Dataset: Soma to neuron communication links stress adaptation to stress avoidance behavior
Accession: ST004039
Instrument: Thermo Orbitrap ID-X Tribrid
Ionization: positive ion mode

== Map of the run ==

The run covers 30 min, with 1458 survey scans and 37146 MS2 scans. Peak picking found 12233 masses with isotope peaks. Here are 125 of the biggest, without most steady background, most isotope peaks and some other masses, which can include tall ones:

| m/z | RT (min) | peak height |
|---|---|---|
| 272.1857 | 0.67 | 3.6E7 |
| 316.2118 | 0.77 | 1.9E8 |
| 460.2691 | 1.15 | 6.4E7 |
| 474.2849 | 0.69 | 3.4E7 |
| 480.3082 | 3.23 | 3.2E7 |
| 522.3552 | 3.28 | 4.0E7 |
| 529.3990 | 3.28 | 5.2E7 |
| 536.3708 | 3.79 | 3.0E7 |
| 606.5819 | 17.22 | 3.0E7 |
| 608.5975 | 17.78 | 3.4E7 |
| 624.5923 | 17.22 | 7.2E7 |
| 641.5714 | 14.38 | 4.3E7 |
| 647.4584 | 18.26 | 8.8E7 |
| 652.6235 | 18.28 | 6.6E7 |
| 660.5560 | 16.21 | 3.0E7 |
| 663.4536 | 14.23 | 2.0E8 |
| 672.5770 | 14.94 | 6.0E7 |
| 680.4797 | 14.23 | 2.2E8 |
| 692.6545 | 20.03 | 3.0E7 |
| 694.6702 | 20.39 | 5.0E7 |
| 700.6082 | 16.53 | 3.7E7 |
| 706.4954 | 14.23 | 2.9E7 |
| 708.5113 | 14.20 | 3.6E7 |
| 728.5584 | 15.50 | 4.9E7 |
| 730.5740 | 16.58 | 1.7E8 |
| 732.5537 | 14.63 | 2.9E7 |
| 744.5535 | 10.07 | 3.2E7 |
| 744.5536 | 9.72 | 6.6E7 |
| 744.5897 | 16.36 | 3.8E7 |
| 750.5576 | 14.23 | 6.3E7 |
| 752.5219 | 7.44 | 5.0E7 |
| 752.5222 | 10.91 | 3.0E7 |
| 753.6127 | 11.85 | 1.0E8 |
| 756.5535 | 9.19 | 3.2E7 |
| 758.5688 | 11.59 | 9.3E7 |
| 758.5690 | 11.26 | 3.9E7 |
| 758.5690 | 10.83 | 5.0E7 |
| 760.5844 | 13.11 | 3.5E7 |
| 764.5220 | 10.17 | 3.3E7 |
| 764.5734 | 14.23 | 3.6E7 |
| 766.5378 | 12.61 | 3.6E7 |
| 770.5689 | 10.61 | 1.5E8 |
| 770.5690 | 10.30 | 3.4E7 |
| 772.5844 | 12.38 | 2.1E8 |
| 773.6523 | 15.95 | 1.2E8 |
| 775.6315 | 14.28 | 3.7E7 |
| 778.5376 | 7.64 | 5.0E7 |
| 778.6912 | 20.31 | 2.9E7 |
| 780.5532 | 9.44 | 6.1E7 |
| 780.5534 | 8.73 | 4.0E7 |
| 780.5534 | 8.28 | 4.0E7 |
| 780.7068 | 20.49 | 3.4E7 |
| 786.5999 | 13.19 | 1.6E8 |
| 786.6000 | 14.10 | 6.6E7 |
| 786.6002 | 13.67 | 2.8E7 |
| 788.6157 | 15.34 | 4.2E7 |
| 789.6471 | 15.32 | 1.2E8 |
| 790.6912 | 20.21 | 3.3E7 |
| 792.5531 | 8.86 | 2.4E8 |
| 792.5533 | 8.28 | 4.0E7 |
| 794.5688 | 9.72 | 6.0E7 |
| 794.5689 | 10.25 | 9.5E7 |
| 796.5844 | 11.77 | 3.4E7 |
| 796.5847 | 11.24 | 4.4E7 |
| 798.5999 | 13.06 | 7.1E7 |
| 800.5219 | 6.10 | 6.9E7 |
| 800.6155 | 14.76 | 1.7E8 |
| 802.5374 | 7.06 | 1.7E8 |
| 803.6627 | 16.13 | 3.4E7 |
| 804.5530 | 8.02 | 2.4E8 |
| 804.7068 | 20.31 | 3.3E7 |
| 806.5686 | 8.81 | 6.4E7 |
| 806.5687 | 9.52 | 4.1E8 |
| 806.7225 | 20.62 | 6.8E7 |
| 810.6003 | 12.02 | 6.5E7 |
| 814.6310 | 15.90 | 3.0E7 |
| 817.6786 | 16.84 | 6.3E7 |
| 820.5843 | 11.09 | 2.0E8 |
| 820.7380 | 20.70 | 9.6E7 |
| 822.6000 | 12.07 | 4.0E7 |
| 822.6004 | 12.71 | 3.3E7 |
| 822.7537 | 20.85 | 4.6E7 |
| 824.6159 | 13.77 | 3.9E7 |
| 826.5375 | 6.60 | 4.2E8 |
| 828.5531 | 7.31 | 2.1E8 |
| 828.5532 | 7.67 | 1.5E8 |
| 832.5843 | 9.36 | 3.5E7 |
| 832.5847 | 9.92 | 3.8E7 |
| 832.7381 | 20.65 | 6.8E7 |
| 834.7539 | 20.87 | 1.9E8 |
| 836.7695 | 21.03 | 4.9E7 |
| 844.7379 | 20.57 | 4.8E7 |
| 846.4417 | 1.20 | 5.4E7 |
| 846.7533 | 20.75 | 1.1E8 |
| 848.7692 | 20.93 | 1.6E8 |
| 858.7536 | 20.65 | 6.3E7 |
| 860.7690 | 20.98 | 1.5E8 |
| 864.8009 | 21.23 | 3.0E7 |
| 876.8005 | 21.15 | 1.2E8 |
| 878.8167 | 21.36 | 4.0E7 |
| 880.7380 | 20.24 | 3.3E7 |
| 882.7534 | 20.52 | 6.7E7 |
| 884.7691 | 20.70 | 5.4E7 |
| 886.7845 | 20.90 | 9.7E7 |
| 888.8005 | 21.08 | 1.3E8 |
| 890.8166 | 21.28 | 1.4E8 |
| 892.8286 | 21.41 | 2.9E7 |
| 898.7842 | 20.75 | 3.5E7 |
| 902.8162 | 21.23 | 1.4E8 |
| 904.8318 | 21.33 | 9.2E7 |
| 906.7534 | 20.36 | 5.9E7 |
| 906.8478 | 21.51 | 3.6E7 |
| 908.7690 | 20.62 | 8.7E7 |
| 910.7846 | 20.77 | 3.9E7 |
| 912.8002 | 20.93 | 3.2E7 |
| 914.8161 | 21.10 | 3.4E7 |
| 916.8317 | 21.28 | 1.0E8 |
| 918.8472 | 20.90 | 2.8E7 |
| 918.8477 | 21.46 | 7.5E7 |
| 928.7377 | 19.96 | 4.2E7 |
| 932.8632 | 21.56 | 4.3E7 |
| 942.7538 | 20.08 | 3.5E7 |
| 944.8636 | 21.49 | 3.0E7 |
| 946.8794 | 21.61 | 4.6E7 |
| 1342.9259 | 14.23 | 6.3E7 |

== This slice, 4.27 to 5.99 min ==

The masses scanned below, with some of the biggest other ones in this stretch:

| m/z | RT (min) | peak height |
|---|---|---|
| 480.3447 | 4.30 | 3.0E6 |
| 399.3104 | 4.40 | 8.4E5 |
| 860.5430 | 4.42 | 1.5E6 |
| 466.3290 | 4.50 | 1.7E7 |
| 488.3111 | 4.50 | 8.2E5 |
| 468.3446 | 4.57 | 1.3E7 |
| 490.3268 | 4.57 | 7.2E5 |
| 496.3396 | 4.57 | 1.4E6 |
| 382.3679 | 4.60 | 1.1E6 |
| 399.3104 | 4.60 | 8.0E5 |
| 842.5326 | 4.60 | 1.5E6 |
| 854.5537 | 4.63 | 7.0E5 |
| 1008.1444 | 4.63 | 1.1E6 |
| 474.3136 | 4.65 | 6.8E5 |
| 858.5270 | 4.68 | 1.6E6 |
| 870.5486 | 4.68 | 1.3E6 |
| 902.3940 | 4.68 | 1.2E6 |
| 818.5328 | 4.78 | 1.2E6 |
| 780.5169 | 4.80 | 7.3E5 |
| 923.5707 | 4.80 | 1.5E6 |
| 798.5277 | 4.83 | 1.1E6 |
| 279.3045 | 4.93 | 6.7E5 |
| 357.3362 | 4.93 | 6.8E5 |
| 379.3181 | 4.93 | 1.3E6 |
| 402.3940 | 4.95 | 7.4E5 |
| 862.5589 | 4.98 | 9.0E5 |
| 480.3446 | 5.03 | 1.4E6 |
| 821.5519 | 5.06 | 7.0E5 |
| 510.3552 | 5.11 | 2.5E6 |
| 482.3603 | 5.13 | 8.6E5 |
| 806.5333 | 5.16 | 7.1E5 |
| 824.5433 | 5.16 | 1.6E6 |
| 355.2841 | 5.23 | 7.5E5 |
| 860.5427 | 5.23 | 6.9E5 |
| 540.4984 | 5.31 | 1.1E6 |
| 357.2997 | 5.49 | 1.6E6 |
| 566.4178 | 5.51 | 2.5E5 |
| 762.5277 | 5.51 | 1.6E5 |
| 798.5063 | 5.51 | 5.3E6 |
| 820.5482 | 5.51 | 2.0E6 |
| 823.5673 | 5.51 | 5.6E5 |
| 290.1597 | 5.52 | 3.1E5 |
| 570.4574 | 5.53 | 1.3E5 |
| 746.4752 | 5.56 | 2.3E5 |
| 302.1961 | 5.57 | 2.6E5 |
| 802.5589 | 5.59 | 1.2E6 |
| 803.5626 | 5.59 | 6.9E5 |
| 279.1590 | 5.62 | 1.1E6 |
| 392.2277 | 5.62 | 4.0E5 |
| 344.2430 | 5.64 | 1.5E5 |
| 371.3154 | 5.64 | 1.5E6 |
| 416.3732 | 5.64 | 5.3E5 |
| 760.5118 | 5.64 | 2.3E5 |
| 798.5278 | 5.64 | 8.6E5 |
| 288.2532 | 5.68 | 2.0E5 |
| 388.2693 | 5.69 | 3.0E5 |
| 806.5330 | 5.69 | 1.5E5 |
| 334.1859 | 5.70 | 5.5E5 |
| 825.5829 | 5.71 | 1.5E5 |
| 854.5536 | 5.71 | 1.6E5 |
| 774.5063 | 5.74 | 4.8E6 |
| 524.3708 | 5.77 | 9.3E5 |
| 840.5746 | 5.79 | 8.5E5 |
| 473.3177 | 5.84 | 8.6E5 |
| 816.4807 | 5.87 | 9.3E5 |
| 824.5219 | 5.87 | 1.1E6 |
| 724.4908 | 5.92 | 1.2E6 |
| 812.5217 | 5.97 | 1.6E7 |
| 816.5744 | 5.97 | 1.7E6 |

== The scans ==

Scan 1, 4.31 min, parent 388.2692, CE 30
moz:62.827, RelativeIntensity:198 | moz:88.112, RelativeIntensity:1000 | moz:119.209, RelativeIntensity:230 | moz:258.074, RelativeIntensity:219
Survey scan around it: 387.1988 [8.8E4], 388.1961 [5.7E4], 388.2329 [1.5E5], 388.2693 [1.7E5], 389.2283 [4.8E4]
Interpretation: Ion formula probably C20H38NO6+. A better scan would help confirm this. The spectrum may be mixed.
Peak formulas, by exact mass: m/z 88.112 C5H14N+

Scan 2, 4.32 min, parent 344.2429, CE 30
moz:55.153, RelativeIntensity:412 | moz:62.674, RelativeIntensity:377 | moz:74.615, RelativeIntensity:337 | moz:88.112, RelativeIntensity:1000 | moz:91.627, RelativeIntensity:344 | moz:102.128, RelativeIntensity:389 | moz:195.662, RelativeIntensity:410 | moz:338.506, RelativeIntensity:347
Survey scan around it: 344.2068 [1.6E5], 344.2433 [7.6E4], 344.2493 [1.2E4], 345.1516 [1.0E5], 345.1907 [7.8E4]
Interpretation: Ion formula probably C18H34NO5+. Some main peaks are unassigned, so the spectrum may be mixed. The spectrum may be mixed.

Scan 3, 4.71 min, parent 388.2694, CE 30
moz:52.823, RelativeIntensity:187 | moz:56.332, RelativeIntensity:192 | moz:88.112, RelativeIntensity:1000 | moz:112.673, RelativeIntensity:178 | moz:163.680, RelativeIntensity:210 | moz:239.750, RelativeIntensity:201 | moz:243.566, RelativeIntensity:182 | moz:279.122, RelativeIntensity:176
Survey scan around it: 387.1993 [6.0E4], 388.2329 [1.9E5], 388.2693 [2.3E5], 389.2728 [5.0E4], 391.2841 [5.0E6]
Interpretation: Ion formula probably C20H38NO6+. This ion alone may not settle the call. Some main peaks are unassigned, so the spectrum may be mixed. The spectrum may be mixed.

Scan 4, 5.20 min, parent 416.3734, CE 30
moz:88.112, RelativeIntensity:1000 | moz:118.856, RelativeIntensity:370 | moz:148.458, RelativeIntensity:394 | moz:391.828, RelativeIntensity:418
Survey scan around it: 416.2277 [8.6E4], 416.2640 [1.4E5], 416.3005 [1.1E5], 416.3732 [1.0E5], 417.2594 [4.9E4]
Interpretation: Ion formula probably C24H50NO4+. Some main peaks are unassigned, so the spectrum may be mixed. The spectrum may be mixed.

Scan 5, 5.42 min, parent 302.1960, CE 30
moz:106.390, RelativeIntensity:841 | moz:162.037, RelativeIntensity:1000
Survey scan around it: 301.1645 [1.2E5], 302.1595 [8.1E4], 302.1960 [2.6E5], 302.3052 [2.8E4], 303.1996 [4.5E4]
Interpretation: Ion formula probably C15H28NO5+. A better scan would help confirm this. Some main peaks are unassigned, so the spectrum may be mixed.

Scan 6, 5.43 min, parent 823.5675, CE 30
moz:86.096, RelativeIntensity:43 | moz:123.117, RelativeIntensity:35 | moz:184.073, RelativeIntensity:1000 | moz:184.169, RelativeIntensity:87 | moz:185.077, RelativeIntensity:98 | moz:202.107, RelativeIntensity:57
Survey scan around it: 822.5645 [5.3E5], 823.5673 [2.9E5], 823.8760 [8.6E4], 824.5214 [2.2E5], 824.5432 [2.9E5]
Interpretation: Likely the lipid PC 38:6;O (C46H80NO9P, [M+H]+). What was isolated is the M+1 isotope of that ion. The spectrum may be mixed.

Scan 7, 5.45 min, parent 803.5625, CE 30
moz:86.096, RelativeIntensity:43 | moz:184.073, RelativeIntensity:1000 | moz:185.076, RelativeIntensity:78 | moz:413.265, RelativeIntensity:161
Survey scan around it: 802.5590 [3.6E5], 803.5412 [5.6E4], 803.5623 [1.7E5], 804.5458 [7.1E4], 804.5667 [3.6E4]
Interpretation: Ion formula probably C43H81NO10P+.

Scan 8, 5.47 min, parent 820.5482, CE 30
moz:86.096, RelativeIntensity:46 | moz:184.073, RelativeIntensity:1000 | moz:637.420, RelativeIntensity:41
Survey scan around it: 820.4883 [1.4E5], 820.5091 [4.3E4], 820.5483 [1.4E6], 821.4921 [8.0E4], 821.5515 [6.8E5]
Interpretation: Likely the lipid PC 38:7;O (C46H78NO9P, [M+H]+).
Peak formulas, by exact mass: m/z 637.420 C36H62O7P+ | m/z 184.073 C5H15NO4P+ | m/z 86.096 C5H12N+

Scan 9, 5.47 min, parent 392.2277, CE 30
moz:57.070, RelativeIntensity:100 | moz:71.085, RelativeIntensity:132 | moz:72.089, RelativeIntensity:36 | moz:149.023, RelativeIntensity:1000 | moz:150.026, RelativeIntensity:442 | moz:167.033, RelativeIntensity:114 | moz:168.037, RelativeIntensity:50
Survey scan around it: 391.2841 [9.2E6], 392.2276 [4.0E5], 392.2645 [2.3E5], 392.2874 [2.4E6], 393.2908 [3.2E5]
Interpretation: Ion formula probably C18H34NO8+. This ion alone may not settle the call. The spectrum may be mixed.
Peak formulas, by exact mass: m/z 167.033 C8H7O4+ | m/z 149.023 C8H5O3+ | m/z 71.085 C5H11+ | m/z 57.070 C4H9+

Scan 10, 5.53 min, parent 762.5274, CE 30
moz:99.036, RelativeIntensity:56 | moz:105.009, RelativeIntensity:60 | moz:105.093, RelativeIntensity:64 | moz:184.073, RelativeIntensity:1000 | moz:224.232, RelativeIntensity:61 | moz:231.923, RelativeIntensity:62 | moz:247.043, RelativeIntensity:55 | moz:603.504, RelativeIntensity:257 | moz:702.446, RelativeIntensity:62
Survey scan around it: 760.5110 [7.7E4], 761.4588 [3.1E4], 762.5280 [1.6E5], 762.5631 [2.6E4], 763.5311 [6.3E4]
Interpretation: The ion is C40H77NO10P+.
Peak formulas, by exact mass: m/z 184.073 C5H15NO4P+

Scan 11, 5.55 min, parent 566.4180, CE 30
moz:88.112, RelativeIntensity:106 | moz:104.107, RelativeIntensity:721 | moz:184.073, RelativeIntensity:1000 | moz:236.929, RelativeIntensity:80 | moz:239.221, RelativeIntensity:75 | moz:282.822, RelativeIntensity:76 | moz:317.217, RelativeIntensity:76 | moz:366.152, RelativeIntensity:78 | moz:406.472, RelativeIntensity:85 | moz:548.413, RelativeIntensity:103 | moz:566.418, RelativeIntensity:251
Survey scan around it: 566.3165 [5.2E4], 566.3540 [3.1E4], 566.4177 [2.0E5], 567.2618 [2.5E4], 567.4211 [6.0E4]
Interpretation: Fragments are those of a lysophosphatidylcholine. Mass fits LPC 21:0, C29H60NO7P, as [M+H]+.
Peak formulas, by exact mass: m/z 566.418 C29H61NO7P+ (precursor) | m/z 184.073 C5H15NO4P+ | m/z 104.107 C5H14NO+ | m/z 88.112 C5H14N+

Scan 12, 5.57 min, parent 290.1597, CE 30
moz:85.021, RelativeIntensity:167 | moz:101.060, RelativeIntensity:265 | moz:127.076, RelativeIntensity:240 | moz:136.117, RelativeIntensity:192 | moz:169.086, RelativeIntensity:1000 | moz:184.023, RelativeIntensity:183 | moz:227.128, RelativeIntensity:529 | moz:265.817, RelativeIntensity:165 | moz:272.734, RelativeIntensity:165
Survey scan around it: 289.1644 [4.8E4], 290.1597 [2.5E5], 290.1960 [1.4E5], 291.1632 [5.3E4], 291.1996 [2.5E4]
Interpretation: The ion is C13H24NO6+.
Peak formulas, by exact mass: m/z 227.128 C12H19O4+ (loss of CH5NO2) | m/z 169.086 C9H13O3+ | m/z 127.076 C7H11O2+ | m/z 101.060 C5H9O2+

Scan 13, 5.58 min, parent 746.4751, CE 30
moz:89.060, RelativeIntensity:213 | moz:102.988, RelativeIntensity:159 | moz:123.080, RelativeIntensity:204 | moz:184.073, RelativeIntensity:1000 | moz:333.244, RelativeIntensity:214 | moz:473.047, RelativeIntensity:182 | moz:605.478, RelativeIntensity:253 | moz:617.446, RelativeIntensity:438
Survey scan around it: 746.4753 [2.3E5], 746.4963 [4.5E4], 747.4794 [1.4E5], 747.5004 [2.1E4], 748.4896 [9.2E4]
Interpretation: Level 3: PC 34:8 | C42H68NO8P | [M+H]+.
Peak formulas, by exact mass: m/z 333.244 C24H31N+• | m/z 184.073 C5H15NO4P+ | m/z 123.080 C8H11O+

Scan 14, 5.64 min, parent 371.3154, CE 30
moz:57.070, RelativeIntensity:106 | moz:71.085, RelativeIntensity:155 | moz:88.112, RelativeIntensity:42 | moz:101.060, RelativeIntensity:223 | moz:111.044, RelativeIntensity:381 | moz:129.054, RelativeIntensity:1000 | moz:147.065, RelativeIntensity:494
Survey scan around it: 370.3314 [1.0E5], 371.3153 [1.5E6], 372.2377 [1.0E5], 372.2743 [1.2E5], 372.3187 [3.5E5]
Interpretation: Putatively Di(2-ethylhexyl) adipate (C22H42O4, [M+H]+): CCCCC(CC)COC(=O)CCCCC(=O)OCC(CC)CCCC.
Peak formulas, by exact mass: m/z 147.065 C6H11O4+ | m/z 129.054 C6H9O3+ | m/z 111.044 C6H7O2+ | m/z 101.060 C5H9O2+ | m/z 71.085 C5H11+ | m/z 57.070 C4H9+ (*CCCC)

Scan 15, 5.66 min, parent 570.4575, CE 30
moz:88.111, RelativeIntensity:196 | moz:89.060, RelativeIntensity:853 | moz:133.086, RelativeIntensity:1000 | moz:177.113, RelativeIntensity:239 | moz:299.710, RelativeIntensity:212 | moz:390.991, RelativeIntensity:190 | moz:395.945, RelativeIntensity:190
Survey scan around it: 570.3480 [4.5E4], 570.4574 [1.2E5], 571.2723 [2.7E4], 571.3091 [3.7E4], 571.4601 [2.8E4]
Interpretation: Likely formula C29H60O9 ([M+NH4]+, ion C29H64NO9+). Likely class: Organooxygen compounds.
Peak formulas, by exact mass: m/z 133.086 C6H13O3+ | m/z 89.060 C4H9O2+
Possible structures for C29H60O9 [M+NH4]+ (probability): CCCCCCCCCCCC(C)OCCOCCOCCOCCOCCOCCOCCOCCO, p=0.26 | CCCCCCCCCCCCCOCCOCCOCCOCCOCCOCCOCCOCCO, p=0.14 | CCCCCCCCCCC(CC)OCCOCCOCCOCCOCCOCCOCCOCCO (in silico), p=0.04 | CCCCCCC(CCCCCC)OCCOCCOCCOCCOCCOCCOCCOCCO (in silico), p=0.03 | none of these, p=0.53

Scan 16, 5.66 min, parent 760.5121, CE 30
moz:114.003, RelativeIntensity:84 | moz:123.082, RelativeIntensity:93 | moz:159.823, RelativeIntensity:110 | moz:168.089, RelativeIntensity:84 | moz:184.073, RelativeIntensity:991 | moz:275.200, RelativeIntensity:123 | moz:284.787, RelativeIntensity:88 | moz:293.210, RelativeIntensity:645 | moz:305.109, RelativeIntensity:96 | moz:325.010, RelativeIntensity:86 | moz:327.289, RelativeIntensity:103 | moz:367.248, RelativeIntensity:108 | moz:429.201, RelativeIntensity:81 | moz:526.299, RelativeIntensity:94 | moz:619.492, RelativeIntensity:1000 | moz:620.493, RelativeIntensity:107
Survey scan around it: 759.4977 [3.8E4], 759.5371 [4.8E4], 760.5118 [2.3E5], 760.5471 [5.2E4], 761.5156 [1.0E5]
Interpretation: The ion is C40H75NO10P+.
Peak formulas, by exact mass: m/z 619.492 C38H67O6+ | m/z 367.248 C21H35O5+ | m/z 327.289 C20H39O3+ | m/z 293.210 C18H29O3+ | m/z 275.200 C18H27O2+ | m/z 184.073 C5H15NO4P+

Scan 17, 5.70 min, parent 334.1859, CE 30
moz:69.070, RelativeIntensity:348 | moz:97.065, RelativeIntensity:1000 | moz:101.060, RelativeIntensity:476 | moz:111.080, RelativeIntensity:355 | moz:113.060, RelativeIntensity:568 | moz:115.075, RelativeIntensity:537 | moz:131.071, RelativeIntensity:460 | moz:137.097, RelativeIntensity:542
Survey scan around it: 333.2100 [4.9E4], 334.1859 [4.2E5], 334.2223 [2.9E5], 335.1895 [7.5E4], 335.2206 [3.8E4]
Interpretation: Likely formula C15H24O7 ([M+NH4]+, ion C15H28NO7+).
Peak formulas, by exact mass: m/z 137.097 C9H13O+ | m/z 131.071 C6H11O3+ | m/z 115.075 C6H11O2+ | m/z 113.060 C6H9O2+ | m/z 111.080 C7H11O+ | m/z 101.060 C5H9O2+ | m/z 97.065 C6H9O+ | m/z 69.070 C5H9+

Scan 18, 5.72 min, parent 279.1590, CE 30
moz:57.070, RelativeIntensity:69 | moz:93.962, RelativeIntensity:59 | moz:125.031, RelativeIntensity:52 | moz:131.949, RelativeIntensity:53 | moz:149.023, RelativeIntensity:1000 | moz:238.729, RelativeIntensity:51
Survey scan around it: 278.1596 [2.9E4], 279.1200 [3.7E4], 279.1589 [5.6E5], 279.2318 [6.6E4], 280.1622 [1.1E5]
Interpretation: Likely formula C16H22O4 ([M+H]+, ion C16H23O4+).
Peak formulas, by exact mass: m/z 149.023 C8H5O3+ | m/z 57.070 C4H9+

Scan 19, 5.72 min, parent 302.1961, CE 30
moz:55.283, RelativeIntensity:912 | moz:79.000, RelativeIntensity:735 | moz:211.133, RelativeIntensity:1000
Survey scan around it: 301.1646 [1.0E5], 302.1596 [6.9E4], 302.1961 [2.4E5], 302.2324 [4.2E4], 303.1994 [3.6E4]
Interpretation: Ion formula probably C15H28NO5+. A better scan would help confirm this.

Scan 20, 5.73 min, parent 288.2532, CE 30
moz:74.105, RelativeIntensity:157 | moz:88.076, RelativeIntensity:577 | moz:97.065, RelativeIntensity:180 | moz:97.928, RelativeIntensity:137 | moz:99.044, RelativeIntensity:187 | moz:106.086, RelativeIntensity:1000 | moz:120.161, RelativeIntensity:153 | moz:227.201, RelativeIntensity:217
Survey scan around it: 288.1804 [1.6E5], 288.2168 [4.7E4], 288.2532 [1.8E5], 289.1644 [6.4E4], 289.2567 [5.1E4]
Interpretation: Lauryl diethanolamide, CCCCCCCCCCCC(=O)N(CCO)CCO or a close isomer (C16H33NO3, [M+H]+).
Peak formulas, by exact mass: m/z 227.201 C14H27O2+ (loss of C2H7NO) | m/z 106.086 C4H12NO2+ | m/z 99.044 C5H7O2+ | m/z 97.065 C6H9O+ | m/z 88.076 C4H10NO+
Possible structures for C16H33NO3 [M+H]+ (probability): Lauryl diethanolamide, CCCCCCCCCCCC(=O)N(CCO)CCO, p=0.15 | none of these, p=0.85

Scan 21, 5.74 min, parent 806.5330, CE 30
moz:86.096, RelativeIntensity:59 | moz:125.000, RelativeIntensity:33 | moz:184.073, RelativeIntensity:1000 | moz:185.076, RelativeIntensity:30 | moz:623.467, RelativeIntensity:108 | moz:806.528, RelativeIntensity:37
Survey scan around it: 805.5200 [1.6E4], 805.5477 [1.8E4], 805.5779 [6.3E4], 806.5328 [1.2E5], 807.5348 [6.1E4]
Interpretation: Ion formula probably C45H77NO9P+.
Peak formulas, by exact mass: m/z 806.528 C45H77NO9P+ (precursor) | m/z 623.467 C40H63O5+ | m/z 184.073 C5H15NO4P+ | m/z 86.096 C5H12N+

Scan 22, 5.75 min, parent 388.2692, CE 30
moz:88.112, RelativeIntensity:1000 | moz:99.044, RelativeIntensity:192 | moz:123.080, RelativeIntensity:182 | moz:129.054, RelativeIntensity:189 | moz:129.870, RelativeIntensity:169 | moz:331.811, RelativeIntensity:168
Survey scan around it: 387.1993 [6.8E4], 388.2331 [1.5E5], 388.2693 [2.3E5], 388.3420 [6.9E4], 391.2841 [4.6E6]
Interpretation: The ion is C20H38NO6+.
Peak formulas, by exact mass: m/z 129.054 C6H9O3+ | m/z 123.080 C8H11O+ | m/z 99.044 C5H7O2+ | m/z 88.112 C5H14N+

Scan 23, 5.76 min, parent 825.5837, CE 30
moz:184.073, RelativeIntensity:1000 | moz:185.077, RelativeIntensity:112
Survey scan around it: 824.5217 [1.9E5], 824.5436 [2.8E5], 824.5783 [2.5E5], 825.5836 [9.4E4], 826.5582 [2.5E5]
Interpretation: Likely the lipid PC 38:5;O (C46H82NO9P, [M+H]+). What was isolated is the M+1 isotope of that ion. The spectrum may be mixed.

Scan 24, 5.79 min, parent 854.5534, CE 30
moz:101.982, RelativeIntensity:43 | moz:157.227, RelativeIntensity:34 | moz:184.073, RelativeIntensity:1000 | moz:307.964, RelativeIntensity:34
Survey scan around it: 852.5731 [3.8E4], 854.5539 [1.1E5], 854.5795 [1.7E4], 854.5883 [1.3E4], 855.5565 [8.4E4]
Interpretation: Ion formula probably C46H81NO11P+.
Peak formulas, by exact mass: m/z 184.073 C5H15NO4P+ | m/z 101.982 C2NO4+

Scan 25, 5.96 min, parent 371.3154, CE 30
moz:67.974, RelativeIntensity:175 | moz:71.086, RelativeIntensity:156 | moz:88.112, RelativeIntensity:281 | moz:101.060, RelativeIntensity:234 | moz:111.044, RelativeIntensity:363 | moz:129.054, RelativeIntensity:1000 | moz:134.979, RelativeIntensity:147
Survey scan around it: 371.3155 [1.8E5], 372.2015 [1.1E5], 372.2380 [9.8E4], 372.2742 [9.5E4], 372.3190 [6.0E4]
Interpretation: [M+H]+ of C22H42O4; a weak lead is Dioctyl adipate, CCCCCCCCOC(=O)CCCCC(=O)OCCCCCCCC or something close to it. Likely class: Fatty Acyls. The spectrum may be mixed.
Peak formulas, by exact mass: m/z 129.054 C6H9O3+ | m/z 111.044 C6H7O2+ | m/z 101.060 C5H9O2+ | m/z 71.086 C5H11+

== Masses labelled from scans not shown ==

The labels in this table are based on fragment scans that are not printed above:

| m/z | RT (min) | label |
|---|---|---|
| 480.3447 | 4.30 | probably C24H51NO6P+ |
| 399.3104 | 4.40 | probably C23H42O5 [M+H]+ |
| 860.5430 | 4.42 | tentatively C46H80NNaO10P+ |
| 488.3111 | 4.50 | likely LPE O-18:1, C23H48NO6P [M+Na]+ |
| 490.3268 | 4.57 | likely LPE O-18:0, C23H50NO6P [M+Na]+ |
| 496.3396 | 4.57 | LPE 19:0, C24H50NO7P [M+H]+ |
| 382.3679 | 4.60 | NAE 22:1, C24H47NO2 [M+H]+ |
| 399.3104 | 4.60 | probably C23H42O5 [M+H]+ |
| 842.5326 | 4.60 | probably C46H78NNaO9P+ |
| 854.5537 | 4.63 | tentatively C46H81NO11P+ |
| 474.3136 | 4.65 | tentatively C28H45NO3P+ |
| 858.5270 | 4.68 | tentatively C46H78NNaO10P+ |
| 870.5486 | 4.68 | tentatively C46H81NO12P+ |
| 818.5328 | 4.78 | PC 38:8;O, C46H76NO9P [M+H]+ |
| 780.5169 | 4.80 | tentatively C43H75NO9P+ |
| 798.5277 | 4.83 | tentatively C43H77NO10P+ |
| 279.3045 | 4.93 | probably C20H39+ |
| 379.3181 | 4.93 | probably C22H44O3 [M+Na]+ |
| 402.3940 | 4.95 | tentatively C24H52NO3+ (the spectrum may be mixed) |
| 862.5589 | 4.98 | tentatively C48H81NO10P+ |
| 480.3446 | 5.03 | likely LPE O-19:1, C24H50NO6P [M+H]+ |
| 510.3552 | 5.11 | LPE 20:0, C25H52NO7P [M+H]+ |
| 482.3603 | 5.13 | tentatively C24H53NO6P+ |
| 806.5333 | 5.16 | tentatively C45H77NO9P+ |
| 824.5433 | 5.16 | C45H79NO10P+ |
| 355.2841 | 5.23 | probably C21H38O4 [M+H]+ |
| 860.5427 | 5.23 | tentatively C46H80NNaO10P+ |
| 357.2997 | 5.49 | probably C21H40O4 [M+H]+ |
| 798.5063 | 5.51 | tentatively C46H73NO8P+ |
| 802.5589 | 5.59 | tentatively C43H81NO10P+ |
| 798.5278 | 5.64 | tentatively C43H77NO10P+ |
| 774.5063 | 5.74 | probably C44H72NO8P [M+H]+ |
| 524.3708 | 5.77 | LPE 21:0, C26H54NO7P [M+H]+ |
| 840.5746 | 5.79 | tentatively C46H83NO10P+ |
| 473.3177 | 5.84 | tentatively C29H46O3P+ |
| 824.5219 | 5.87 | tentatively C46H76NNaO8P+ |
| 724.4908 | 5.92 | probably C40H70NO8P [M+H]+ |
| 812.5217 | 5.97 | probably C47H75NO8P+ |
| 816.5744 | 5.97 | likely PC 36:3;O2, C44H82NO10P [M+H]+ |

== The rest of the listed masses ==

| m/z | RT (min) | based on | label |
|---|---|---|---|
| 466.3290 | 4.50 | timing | probably [M+H]+ of the molecule that gives 488.3111 (likely LPE O-18:1) |
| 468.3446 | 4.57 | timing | probably [M+H]+ of the molecule that gives 490.3268 (likely LPE O-18:0) |
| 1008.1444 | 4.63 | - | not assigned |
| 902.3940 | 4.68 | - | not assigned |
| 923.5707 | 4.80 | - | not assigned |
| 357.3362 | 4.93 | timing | probably [M+H]+ of the molecule that gives 379.3181 (C22H44O3) |
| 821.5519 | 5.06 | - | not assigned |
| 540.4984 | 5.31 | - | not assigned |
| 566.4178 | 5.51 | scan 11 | LPC 21:0, C29H60NO7P [M+H]+ |
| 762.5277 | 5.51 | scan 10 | C40H77NO10P+ |
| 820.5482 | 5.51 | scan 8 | likely PC 38:7;O, C46H78NO9P [M+H]+ |
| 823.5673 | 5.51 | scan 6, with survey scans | probably an isotope peak of 822.5642 |
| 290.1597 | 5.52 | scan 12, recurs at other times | C13H24NO6+ (perhaps background, or a peak's tail) |
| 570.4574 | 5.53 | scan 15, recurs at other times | probably C29H60O9 [M+NH4]+ (perhaps background, or a peak's tail) |
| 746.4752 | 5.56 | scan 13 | PC 34:8, C42H68NO8P [M+H]+ |
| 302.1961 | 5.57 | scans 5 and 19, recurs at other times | tentatively C15H28NO5+ (the spectrum may be mixed) (perhaps background, or a peak's tail) |
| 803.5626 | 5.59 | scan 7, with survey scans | probably an isotope peak of 802.5589 |
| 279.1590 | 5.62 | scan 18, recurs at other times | probably C16H22O4 [M+H]+ (perhaps background, or a peak's tail) |
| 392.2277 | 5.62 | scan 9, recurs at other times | tentatively C18H34NO8+ (the spectrum may be mixed) (perhaps background, or a peak's tail) |
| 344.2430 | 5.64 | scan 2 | tentatively C18H34NO5+ (the spectrum may be mixed) |
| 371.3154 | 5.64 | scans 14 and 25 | putatively Di(2-ethylhexyl) adipate, C22H42O4 [M+H]+, usually a lab contaminant |
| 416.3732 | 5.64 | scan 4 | tentatively C24H50NO4+ (the spectrum may be mixed) |
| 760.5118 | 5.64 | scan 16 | C40H75NO10P+ |
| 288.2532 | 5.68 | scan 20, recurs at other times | Lauryl diethanolamide or an isomer, C16H33NO3 [M+H]+, usually a lab contaminant (perhaps background, or a peak's tail) |
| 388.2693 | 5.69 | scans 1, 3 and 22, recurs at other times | tentatively C20H38NO6+ (the spectrum may be mixed) (perhaps background, or a peak's tail) |
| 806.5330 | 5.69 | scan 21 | tentatively C45H77NO9P+ |
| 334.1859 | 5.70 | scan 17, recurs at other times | probably C15H24O7 [M+NH4]+ (perhaps background, or a peak's tail) |
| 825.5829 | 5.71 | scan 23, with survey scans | probably an isotope peak of 824.5784 |
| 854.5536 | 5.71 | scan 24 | tentatively C46H81NO11P+ |
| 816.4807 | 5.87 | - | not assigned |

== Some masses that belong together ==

- At 4.50 min, 2 masses probably come from one molecule, likely LPE O-18:1 (C23H48NO6P): 488.3111 [M+Na]+ and 466.3290 [M+H]+.
- At 4.57 min, 2 masses probably come from one molecule, likely LPE O-18:0 (C23H50NO6P): 490.3268 [M+Na]+ and 468.3446 [M+H]+.
- At 4.93 min, 2 masses probably come from one molecule, C22H44O3: 379.3181 [M+Na]+ and 357.3362 [M+H]+.